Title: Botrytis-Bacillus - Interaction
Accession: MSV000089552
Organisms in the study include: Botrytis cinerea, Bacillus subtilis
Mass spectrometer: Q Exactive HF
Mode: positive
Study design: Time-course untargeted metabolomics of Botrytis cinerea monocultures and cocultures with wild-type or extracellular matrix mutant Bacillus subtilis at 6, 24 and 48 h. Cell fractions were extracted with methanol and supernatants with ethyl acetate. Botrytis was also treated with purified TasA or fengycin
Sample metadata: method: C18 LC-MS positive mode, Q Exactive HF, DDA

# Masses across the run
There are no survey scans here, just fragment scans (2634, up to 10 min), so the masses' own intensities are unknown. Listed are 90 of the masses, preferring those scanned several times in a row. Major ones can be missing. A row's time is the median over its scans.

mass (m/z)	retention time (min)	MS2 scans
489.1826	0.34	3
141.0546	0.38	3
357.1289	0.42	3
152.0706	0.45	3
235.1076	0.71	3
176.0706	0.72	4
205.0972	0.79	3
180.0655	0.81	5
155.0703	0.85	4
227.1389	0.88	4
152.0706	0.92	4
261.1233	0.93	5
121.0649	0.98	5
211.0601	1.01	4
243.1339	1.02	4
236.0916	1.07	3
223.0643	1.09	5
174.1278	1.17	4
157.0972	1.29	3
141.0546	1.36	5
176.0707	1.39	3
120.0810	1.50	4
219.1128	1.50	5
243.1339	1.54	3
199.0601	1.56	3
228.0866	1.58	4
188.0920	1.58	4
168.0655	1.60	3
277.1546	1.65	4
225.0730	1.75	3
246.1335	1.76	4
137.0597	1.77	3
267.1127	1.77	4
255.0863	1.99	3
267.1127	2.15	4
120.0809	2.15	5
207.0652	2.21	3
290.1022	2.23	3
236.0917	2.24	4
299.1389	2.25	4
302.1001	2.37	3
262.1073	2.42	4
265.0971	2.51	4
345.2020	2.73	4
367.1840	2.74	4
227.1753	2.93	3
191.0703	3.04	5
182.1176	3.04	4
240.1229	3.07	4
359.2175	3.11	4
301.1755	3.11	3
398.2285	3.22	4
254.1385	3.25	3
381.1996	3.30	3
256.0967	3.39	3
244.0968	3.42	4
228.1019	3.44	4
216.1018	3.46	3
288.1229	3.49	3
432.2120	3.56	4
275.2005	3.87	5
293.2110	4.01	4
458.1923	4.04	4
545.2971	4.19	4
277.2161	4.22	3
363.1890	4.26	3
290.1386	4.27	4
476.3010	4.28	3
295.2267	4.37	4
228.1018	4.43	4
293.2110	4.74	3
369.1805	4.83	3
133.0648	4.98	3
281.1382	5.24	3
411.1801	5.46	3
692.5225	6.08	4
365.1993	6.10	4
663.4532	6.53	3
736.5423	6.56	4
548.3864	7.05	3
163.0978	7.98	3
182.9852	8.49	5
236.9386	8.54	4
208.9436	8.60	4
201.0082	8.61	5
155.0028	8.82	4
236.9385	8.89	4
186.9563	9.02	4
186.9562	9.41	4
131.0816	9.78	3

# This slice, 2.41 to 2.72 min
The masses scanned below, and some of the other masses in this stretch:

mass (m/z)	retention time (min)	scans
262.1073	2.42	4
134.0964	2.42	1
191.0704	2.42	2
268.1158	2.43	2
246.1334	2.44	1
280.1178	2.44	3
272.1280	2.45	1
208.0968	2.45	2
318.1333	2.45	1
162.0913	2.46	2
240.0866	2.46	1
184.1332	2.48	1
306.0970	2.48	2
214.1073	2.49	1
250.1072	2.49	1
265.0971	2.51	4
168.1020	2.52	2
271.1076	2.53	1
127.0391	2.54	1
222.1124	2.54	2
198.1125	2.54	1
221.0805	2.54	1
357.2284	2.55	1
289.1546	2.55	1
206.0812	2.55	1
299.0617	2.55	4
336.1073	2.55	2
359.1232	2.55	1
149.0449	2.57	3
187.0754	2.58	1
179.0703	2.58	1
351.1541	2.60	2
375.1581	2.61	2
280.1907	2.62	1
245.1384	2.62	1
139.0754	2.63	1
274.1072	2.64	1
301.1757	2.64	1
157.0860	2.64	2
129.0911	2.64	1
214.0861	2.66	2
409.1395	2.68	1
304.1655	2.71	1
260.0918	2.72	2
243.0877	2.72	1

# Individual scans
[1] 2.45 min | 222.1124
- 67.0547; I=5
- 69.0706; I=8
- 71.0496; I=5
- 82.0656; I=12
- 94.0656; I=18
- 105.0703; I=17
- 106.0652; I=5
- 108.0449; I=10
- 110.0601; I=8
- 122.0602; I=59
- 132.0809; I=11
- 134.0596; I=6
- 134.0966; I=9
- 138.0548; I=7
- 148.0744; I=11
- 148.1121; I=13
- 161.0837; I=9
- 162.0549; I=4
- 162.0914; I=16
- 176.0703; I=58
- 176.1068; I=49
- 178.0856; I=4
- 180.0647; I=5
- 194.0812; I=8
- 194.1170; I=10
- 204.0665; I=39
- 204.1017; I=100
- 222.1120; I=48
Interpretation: Likely formula C12H15NO3 ([M+H]+, ion C12H16NO3+).
Peaks: 222.1120 C12H16NO3+ (precursor) | 204.1017 C12H14NO2+ (loss of H2O) | 194.0812 C10H12NO3+ (loss of C2H4) | 176.1068 C11H14NO+ (loss of CH2O2) | 176.0703 C10H10NO2+ (loss of C2H6O) | 162.0914 C10H12NO+ (loss of C2H4O2) | 162.0549 C9H8NO2+ (loss of C3H8O) | 148.1121 C10H14N+ (loss of C2H2O3) | 138.0548 C7H8NO2+ (loss of C5H8O) | 134.0966 C9H12N+ (loss of C3H4O3) | 134.0596 C8H8NO+ (loss of C4H8O2) | 132.0809 C9H10N+ (loss of C3H6O3) | 122.0602 C7H8NO+ (loss of C5H8O2) | 110.0601 C6H8NO+ (loss of C6H8O2) | 108.0449 C6H6NO+ (loss of C6H10O2) | 106.0652 C7H8N+ (loss of C5H8O3) | 105.0703 C8H9+ (loss of C4H7NO3) | 94.0656 C6H8N+ (loss of C6H8O3) | 82.0656 C5H8N+ (loss of C7H8O3) | 71.0496 C4H7O+ (loss of C8H9NO2) | 69.0706 C5H9+ (loss of C7H7NO3) | 67.0547 C5H7+ (loss of C7H9NO3)

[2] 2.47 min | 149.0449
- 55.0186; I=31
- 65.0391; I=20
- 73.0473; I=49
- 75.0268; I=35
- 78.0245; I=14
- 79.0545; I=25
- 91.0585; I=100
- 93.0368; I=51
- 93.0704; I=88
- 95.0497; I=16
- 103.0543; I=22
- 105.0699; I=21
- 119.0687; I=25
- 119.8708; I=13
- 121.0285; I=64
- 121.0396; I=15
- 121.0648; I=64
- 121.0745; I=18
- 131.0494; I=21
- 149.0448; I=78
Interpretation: Low-mass fragments fit 121.0396 C6H5N2O+, 95.0497 C6H7O+, 79.0545 C6H7+.

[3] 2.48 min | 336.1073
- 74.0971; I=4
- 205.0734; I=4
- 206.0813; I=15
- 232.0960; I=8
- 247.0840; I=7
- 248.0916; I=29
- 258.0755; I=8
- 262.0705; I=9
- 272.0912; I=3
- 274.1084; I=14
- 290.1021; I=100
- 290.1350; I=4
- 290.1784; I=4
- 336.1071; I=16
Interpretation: Likely formula C16H17NO7 ([M+H]+, ion C16H18NO7+).
Peaks: 336.1071 C16H18NO7+ (precursor) | 290.1021 C15H16NO5+ (loss of CH2O2) | 274.1084 C15H16NO4+ (loss of CH2O3) | 248.0916 C13H14NO4+ (loss of C3H4O3) | 206.0813 C11H12NO3+ (loss of C5H6O4) | 74.0971 C4H12N+
Possible structures for C16H17NO7 [M+H]+ (probability): Salfredin A7, CC(C(=O)O)C1Cc2c(cc3c(c2O)CN(C(C)C(=O)O)C3=O)O1: 19% | other: 81%

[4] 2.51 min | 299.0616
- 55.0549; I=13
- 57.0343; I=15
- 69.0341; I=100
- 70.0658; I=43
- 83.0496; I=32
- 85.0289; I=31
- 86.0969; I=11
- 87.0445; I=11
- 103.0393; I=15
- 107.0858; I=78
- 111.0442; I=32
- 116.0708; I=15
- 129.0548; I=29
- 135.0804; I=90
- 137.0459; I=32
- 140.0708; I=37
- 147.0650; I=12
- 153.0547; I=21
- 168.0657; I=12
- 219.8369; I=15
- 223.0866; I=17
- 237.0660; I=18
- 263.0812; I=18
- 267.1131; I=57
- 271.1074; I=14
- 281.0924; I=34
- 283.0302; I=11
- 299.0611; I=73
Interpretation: Low-mass fragments fit 137.0459 C5H5N4O+, 103.0393 C4H7O3+, 87.0445 C4H7O2+, 86.0969 C5H12N+, 85.0289 C4H5O2+, 83.0496 C5H7O+, 69.0341 C4H5O+.

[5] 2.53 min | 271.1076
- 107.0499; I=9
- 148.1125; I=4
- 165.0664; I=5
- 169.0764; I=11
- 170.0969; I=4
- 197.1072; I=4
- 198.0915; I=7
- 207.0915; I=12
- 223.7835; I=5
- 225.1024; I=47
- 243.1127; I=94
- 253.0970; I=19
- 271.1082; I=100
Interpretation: Likely formula C15H14N2O3 ([M+H]+, ion C15H15N2O3+).
Peaks: 271.1082 C15H15N2O3+ (precursor) | 253.0970 C15H13N2O2+ (loss of H2O) | 243.1127 C14H15N2O2+ (loss of CO) | 225.1024 C14H13N2O+ (loss of CH2O2) | 207.0915 C14H11N2+ (loss of CH2O2 + H2O) | 198.0915 C13H12NO+ (loss of C2H3NO2) | 170.0969 C12H12N+ (loss of C3H3NO3) | 169.0764 C11H9N2+ (loss of C4H6O3) | 165.0664 C8H9N2O2+ (loss of C7H6O) | 107.0499 C7H7O+ (loss of C8H8N2O2)

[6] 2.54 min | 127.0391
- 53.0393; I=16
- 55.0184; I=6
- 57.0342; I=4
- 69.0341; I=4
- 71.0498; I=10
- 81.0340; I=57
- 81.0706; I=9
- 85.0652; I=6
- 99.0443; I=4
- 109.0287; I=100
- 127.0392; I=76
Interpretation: Ion formula C6H7O3+; adduct and structure open.
Peaks: 127.0392 C6H7O3+ (precursor) | 109.0287 C6H5O2+ (loss of H2O) | 99.0443 C5H7O2+ (loss of CO) | 81.0340 C5H5O+ (loss of CH2O2) | 71.0498 C4H7O+ (loss of C2O2) | 55.0184 C3H3O+ (loss of C3H4O2) | 53.0393 C4H5+ (loss of C2H2O3)

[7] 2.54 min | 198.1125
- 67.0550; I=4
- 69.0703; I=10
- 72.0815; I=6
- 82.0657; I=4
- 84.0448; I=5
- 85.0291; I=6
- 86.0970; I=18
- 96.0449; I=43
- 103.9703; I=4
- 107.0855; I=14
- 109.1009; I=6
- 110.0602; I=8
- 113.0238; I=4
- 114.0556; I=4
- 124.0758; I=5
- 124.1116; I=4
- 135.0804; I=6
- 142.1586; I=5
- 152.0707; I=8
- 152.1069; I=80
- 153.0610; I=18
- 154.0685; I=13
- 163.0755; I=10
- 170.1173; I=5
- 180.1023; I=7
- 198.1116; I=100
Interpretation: Ion formula C10H16NO3+; adduct and structure open.
Peaks: 198.1116 C10H16NO3+ (precursor) | 180.1023 C10H14NO2+ (loss of H2O) | 170.1173 C9H16NO2+ (loss of CO) | 163.0755 C10H11O2+ (loss of H2O + NH3) | 152.1069 C9H14NO+ (loss of CH2O2) | 152.0707 C8H10NO2+ (loss of C2H6O) | 135.0804 C9H11O+ (loss of CH5NO2) | 124.1116 C8H14N+ (loss of C2H2O3) | 124.0758 C7H10NO+ (loss of C3H6O2) | 114.0556 C5H8NO2+ (loss of C5H8O) | 113.0238 C5H5O3+ (loss of C5H11N) | 110.0602 C6H8NO+ (loss of C4H8O2) | 109.1009 C8H13+ (loss of C2H3NO3) | 107.0855 C8H11+ (loss of C2H5NO3) | 96.0449 C5H6NO+ (loss of C5H10O2) | 86.0970 C5H12N+ (loss of C5H4O3) | 85.0291 C4H5O2+ (loss of C6H11NO) | 84.0448 C4H6NO+ (loss of C6H10O2) | 82.0657 C5H8N+ (loss of C5H8O3) | 72.0815 C4H10N+ (loss of C6H6O3) | 69.0703 C5H9+ (loss of C5H7NO3) | 67.0550 C5H7+ (loss of C5H9NO3)

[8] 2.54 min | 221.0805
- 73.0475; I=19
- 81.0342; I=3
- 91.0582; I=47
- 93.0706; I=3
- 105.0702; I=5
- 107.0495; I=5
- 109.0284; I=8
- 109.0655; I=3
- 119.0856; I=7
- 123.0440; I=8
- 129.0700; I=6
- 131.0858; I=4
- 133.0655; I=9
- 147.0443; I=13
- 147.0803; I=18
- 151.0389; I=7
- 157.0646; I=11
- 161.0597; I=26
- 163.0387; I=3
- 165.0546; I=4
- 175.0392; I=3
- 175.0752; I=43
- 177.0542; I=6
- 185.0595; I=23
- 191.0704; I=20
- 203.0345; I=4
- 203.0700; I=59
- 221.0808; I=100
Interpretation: Ion formula C12H13O4+; adduct and structure open.
Peaks: 221.0808 C12H13O4+ (precursor) | 203.0700 C12H11O3+ (loss of H2O) | 191.0704 C11H11O3+ (loss of CH2O) | 185.0595 C12H9O2+ (loss of 2 H2O) | 177.0542 C10H9O3+ (loss of C2H4O) | 175.0752 C11H11O2+ (loss of CH2O2) | 175.0392 C10H7O3+ (loss of C2H6O) | 165.0546 C9H9O3+ (loss of C3H4O) | 163.0387 C9H7O3+ (loss of C3H6O) | 161.0597 C10H9O2+ (loss of C2H4O2) | 157.0646 C11H9O+ (loss of CH2O2 + H2O) | 151.0389 C8H7O3+ (loss of C4H6O) | 147.0803 C10H11O+ (loss of C2H2O3) | 147.0443 C9H7O2+ (loss of C3H6O2) | 133.0655 C9H9O+ (loss of C3H4O3) | 131.0858 C10H11+ (loss of C2H2O4) | 129.0700 C10H9+ (loss of C2H4O4) | 123.0440 C7H7O2+ (loss of C5H6O2) | 119.0856 C9H11+ (loss of C3H2O4) | 109.0655 C7H9O+ (loss of C5H4O3) | 109.0284 C6H5O2+ (loss of C6H8O2) | 107.0495 C7H7O+ (loss of C5H6O3) | 105.0702 C8H9+ (loss of C4H4O4) | 93.0706 C7H9+ (loss of C5H4O4) | 81.0342 C5H5O+ (loss of C7H8O3)

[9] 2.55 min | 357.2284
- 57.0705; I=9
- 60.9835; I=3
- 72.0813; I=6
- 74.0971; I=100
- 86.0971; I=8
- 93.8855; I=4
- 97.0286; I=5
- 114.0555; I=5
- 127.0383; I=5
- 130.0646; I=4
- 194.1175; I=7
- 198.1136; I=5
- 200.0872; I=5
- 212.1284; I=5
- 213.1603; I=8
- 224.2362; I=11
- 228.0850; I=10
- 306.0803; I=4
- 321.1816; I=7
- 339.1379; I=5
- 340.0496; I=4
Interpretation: Low-mass fragments fit 114.0555 C5H8NO2+, 86.0971 C5H12N+, 74.0971 C4H12N+, 72.0813 C4H10N+, 57.0705 C4H9+. Formula candidates: C20H29N4O2+, score 0.41.

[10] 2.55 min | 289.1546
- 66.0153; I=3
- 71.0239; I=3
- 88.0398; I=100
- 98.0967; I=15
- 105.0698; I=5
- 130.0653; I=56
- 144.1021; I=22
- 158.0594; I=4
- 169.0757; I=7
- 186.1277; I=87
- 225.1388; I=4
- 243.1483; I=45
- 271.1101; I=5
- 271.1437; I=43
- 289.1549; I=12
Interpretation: Likely formula C16H20N2O3 ([M+H]+, ion C16H21N2O3+).
Peaks: 289.1549 C16H21N2O3+ (precursor) | 225.1388 C15H17N2+ (loss of CH2O2 + H2O) | 186.1277 C13H16N+ (loss of C3H5NO3) | 169.0757 C11H9N2+ (loss of C5H12O3) | 144.1021 C7H14NO2+ (loss of C9H7NO) | 130.0653 C9H8N+ (loss of C7H13NO3) | 105.0698 C8H9+ (loss of C8H12N2O3) | 98.0967 C6H12N+ (loss of C10H9NO3) | 88.0398 C3H6NO2+
Possible structures for C16H20N2O3 [M+H]+ (probability): CC(C)CC(NCC(=O)c1c[nH]c2ccccc12)C(=O)O (in silico): 17% | other: 83%

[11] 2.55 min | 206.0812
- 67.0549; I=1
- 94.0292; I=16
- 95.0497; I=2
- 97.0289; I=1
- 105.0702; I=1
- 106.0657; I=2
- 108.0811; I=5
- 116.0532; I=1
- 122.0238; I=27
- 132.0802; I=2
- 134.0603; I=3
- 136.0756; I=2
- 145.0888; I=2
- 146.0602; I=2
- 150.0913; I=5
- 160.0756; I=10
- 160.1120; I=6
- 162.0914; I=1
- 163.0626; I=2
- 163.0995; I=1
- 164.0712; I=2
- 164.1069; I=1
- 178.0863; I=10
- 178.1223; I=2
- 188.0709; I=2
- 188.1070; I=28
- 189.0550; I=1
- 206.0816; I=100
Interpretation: Ion formula C11H12NO3+; adduct and structure open.
Peaks: 206.0816 C11H12NO3+ (precursor) | 189.0550 C11H9O3+ (loss of NH3) | 188.0709 C11H10NO2+ (loss of H2O) | 178.0863 C10H12NO2+ (loss of CO) | 164.0712 C9H10NO2+ (loss of C2H2O) | 162.0914 C10H12NO+ (loss of CO2) | 160.0756 C10H10NO+ (loss of CH2O2) | 150.0913 C9H12NO+ (loss of C2O2) | 146.0602 C9H8NO+ (loss of C2H4O2) | 136.0756 C8H10NO+ (loss of C3H2O2) | 134.0603 C8H8NO+ (loss of C3H4O2) | 132.0802 C9H10N+ (loss of C2H2O3) | 122.0238 C6H4NO2+ (loss of C5H8O) | 108.0811 C7H10N+ (loss of C4H2O3) | 106.0657 C7H8N+ (loss of C4H4O3) | 97.0289 C5H5O2+ (loss of C6H7NO) | 95.0497 C6H7O+ (loss of C5H5NO2) | 94.0292 C5H4NO+ (loss of C6H8O2)

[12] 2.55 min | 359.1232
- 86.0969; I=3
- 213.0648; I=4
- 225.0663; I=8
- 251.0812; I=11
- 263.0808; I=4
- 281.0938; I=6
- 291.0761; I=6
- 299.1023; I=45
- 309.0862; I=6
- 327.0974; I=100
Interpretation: Precursor loses CH4O to 327.0974, C2H4O2 to 299.1023. Formula candidates: C14H25NaO7P+, score 0.35.

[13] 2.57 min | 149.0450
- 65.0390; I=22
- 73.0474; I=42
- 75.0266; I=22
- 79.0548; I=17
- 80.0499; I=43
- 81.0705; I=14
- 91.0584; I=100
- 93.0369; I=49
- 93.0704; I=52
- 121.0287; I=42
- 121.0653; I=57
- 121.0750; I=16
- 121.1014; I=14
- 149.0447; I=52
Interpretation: Low-mass fragments fit 80.0499 C5H6N+, 79.0548 C6H7+.

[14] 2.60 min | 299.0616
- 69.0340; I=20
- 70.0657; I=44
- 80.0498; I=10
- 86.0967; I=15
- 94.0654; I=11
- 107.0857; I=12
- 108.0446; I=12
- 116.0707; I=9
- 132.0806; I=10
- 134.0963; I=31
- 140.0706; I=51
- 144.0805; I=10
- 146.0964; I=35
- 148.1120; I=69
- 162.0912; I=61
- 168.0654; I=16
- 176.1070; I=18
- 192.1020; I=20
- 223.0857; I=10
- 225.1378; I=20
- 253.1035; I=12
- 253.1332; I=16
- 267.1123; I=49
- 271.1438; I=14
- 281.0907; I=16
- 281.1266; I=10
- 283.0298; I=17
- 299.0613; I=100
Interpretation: Tentative composition C12H16N2O3PS+. A better scan would help confirm this.

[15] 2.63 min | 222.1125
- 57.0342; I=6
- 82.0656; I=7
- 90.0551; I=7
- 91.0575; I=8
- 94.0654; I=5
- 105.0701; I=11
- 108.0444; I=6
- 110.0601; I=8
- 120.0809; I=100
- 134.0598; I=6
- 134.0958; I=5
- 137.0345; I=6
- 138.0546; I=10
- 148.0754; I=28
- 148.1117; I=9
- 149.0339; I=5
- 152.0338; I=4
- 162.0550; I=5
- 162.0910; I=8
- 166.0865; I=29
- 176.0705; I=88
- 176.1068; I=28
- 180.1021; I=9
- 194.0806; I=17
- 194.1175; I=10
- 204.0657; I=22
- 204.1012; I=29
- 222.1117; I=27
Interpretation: Likely formula C12H15NO3 ([M+H]+, ion C12H16NO3+).
Peaks: 222.1117 C12H16NO3+ (precursor) | 194.1175 C11H16NO2+ (loss of CO) | 180.1021 C10H14NO2+ (loss of C2H2O) | 176.1068 C11H14NO+ (loss of CH2O2) | 176.0705 C10H10NO2+ (loss of C2H6O) | 166.0865 C9H12NO2+ (loss of C3H4O) | 162.0910 C10H12NO+ (loss of C2H4O2) | 162.0550 C9H8NO2+ (loss of C3H8O) | 148.1117 C10H14N+ (loss of C2H2O3) | 148.0754 C9H10NO+ (loss of C3H6O2) | 138.0546 C7H8NO2+ (loss of C5H8O) | 134.0958 C9H12N+ (loss of C3H4O3) | 134.0598 C8H8NO+ (loss of C4H8O2) | 120.0809 C8H10N+ (loss of C4H6O3) | 110.0601 C6H8NO+ (loss of C6H8O2) | 108.0444 C6H6NO+ (loss of C6H10O2) | 105.0701 C8H9+ (loss of C4H7NO3) | 94.0654 C6H8N+ (loss of C6H8O3) | 90.0551 C3H8NO2+ (loss of C9H8O) | 82.0656 C5H8N+ (loss of C7H8O3) | 57.0342 C3H5O+ (loss of C9H11NO2)
Possible structures for C12H15NO3 [M+H]+ (probability): 3-phenyl-2-(propanoylamino)propanoic acid, CCC(=O)NC(Cc1ccccc1)C(=O)O: 19% | other: 81%

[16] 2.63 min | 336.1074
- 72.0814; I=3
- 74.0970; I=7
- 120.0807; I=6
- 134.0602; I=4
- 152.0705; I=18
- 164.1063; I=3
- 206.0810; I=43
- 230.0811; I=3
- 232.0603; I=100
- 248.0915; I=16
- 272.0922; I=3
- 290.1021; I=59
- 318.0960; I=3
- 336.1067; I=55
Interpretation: Likely formula C16H17NO7 ([M+H]+, ion C16H18NO7+).
Peaks: 336.1067 C16H18NO7+ (precursor) | 290.1021 C15H16NO5+ (loss of CH2O2) | 248.0915 C13H14NO4+ (loss of C3H4O3) | 232.0603 C12H10NO4+ (loss of C4H8O3) | 206.0810 C11H12NO3+ (loss of C5H6O4) | 152.0705 C8H10NO2+ (loss of C8H8O5) | 134.0602 C8H8NO+ | 120.0807 C8H10N+ | 74.0970 C4H12N+

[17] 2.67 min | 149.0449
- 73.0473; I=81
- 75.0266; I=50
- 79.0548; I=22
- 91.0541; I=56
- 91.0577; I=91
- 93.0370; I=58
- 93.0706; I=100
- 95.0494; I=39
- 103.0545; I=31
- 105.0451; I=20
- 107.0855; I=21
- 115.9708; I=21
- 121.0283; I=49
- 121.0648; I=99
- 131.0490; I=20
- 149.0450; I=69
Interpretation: Possibly a dimer of the ion at 75.0266. Low-mass fragments fit 105.0451 C6H5N2+, 95.0494 C6H7O+, 79.0548 C6H7+.

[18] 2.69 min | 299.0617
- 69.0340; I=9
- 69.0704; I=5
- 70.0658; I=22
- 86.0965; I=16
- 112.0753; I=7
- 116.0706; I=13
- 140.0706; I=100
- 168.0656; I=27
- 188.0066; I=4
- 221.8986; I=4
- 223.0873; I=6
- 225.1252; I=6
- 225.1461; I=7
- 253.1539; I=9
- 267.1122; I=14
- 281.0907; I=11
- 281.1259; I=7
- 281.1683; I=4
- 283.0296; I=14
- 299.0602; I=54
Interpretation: Low-mass fragments fit 86.0965 C5H12N+, 69.0704 C5H9+, 69.0340 C4H5O+.

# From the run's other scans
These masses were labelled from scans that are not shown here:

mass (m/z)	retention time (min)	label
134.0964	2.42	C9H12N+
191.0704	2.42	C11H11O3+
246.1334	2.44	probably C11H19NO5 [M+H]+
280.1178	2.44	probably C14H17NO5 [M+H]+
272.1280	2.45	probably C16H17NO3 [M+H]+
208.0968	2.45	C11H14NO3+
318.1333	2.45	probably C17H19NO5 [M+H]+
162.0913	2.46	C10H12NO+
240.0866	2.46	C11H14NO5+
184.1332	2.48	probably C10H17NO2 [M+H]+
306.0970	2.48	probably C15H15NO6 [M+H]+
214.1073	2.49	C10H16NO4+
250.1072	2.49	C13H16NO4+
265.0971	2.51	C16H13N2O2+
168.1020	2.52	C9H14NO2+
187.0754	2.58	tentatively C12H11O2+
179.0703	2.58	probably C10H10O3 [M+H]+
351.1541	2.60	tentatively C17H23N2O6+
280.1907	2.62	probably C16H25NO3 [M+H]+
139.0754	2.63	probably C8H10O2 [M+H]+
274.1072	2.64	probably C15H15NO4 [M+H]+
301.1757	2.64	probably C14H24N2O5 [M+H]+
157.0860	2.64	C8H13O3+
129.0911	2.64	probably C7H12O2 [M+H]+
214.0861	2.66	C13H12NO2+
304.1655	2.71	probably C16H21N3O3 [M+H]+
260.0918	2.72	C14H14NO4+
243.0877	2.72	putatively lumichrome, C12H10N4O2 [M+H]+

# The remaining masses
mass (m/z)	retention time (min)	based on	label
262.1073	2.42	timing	probably [M+H-H2O]+ of the molecule that gives 280.1178 (C14H17NO5)
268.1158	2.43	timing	probably [M+Na]+ of the molecule that gives 246.1334 (C11H19NO5)
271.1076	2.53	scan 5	probably C15H14N2O3 [M+H]+
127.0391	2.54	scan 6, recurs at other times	C6H7O3+ (perhaps background, or a peak's tail)
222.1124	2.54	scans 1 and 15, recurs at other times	probably C12H15NO3 [M+H]+ (perhaps background, or a peak's tail)
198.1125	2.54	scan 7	C10H16NO3+
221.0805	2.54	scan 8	C12H13O4+
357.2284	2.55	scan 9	unlabelled
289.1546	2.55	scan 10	probably C16H20N2O3 [M+H]+
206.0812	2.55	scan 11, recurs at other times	C11H12NO3+ (perhaps background, or a peak's tail)
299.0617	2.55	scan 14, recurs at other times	tentatively C12H16N2O3PS+ (perhaps background, or a peak's tail)
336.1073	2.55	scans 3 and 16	probably C16H17NO7 [M+H]+
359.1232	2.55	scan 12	unlabelled
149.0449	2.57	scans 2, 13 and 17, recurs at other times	unlabelled (perhaps background, or a peak's tail)
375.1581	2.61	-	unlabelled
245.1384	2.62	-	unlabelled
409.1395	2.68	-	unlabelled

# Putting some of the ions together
- At 2.44 min, 2 masses probably come from one molecule, C11H19NO5: 246.1334 [M+H]+ and 268.1158 [M+Na]+.
- At 2.44 min, 2 masses probably come from one molecule, C14H17NO5: 280.1178 [M+H]+ and 262.1073 [M+H-H2O]+.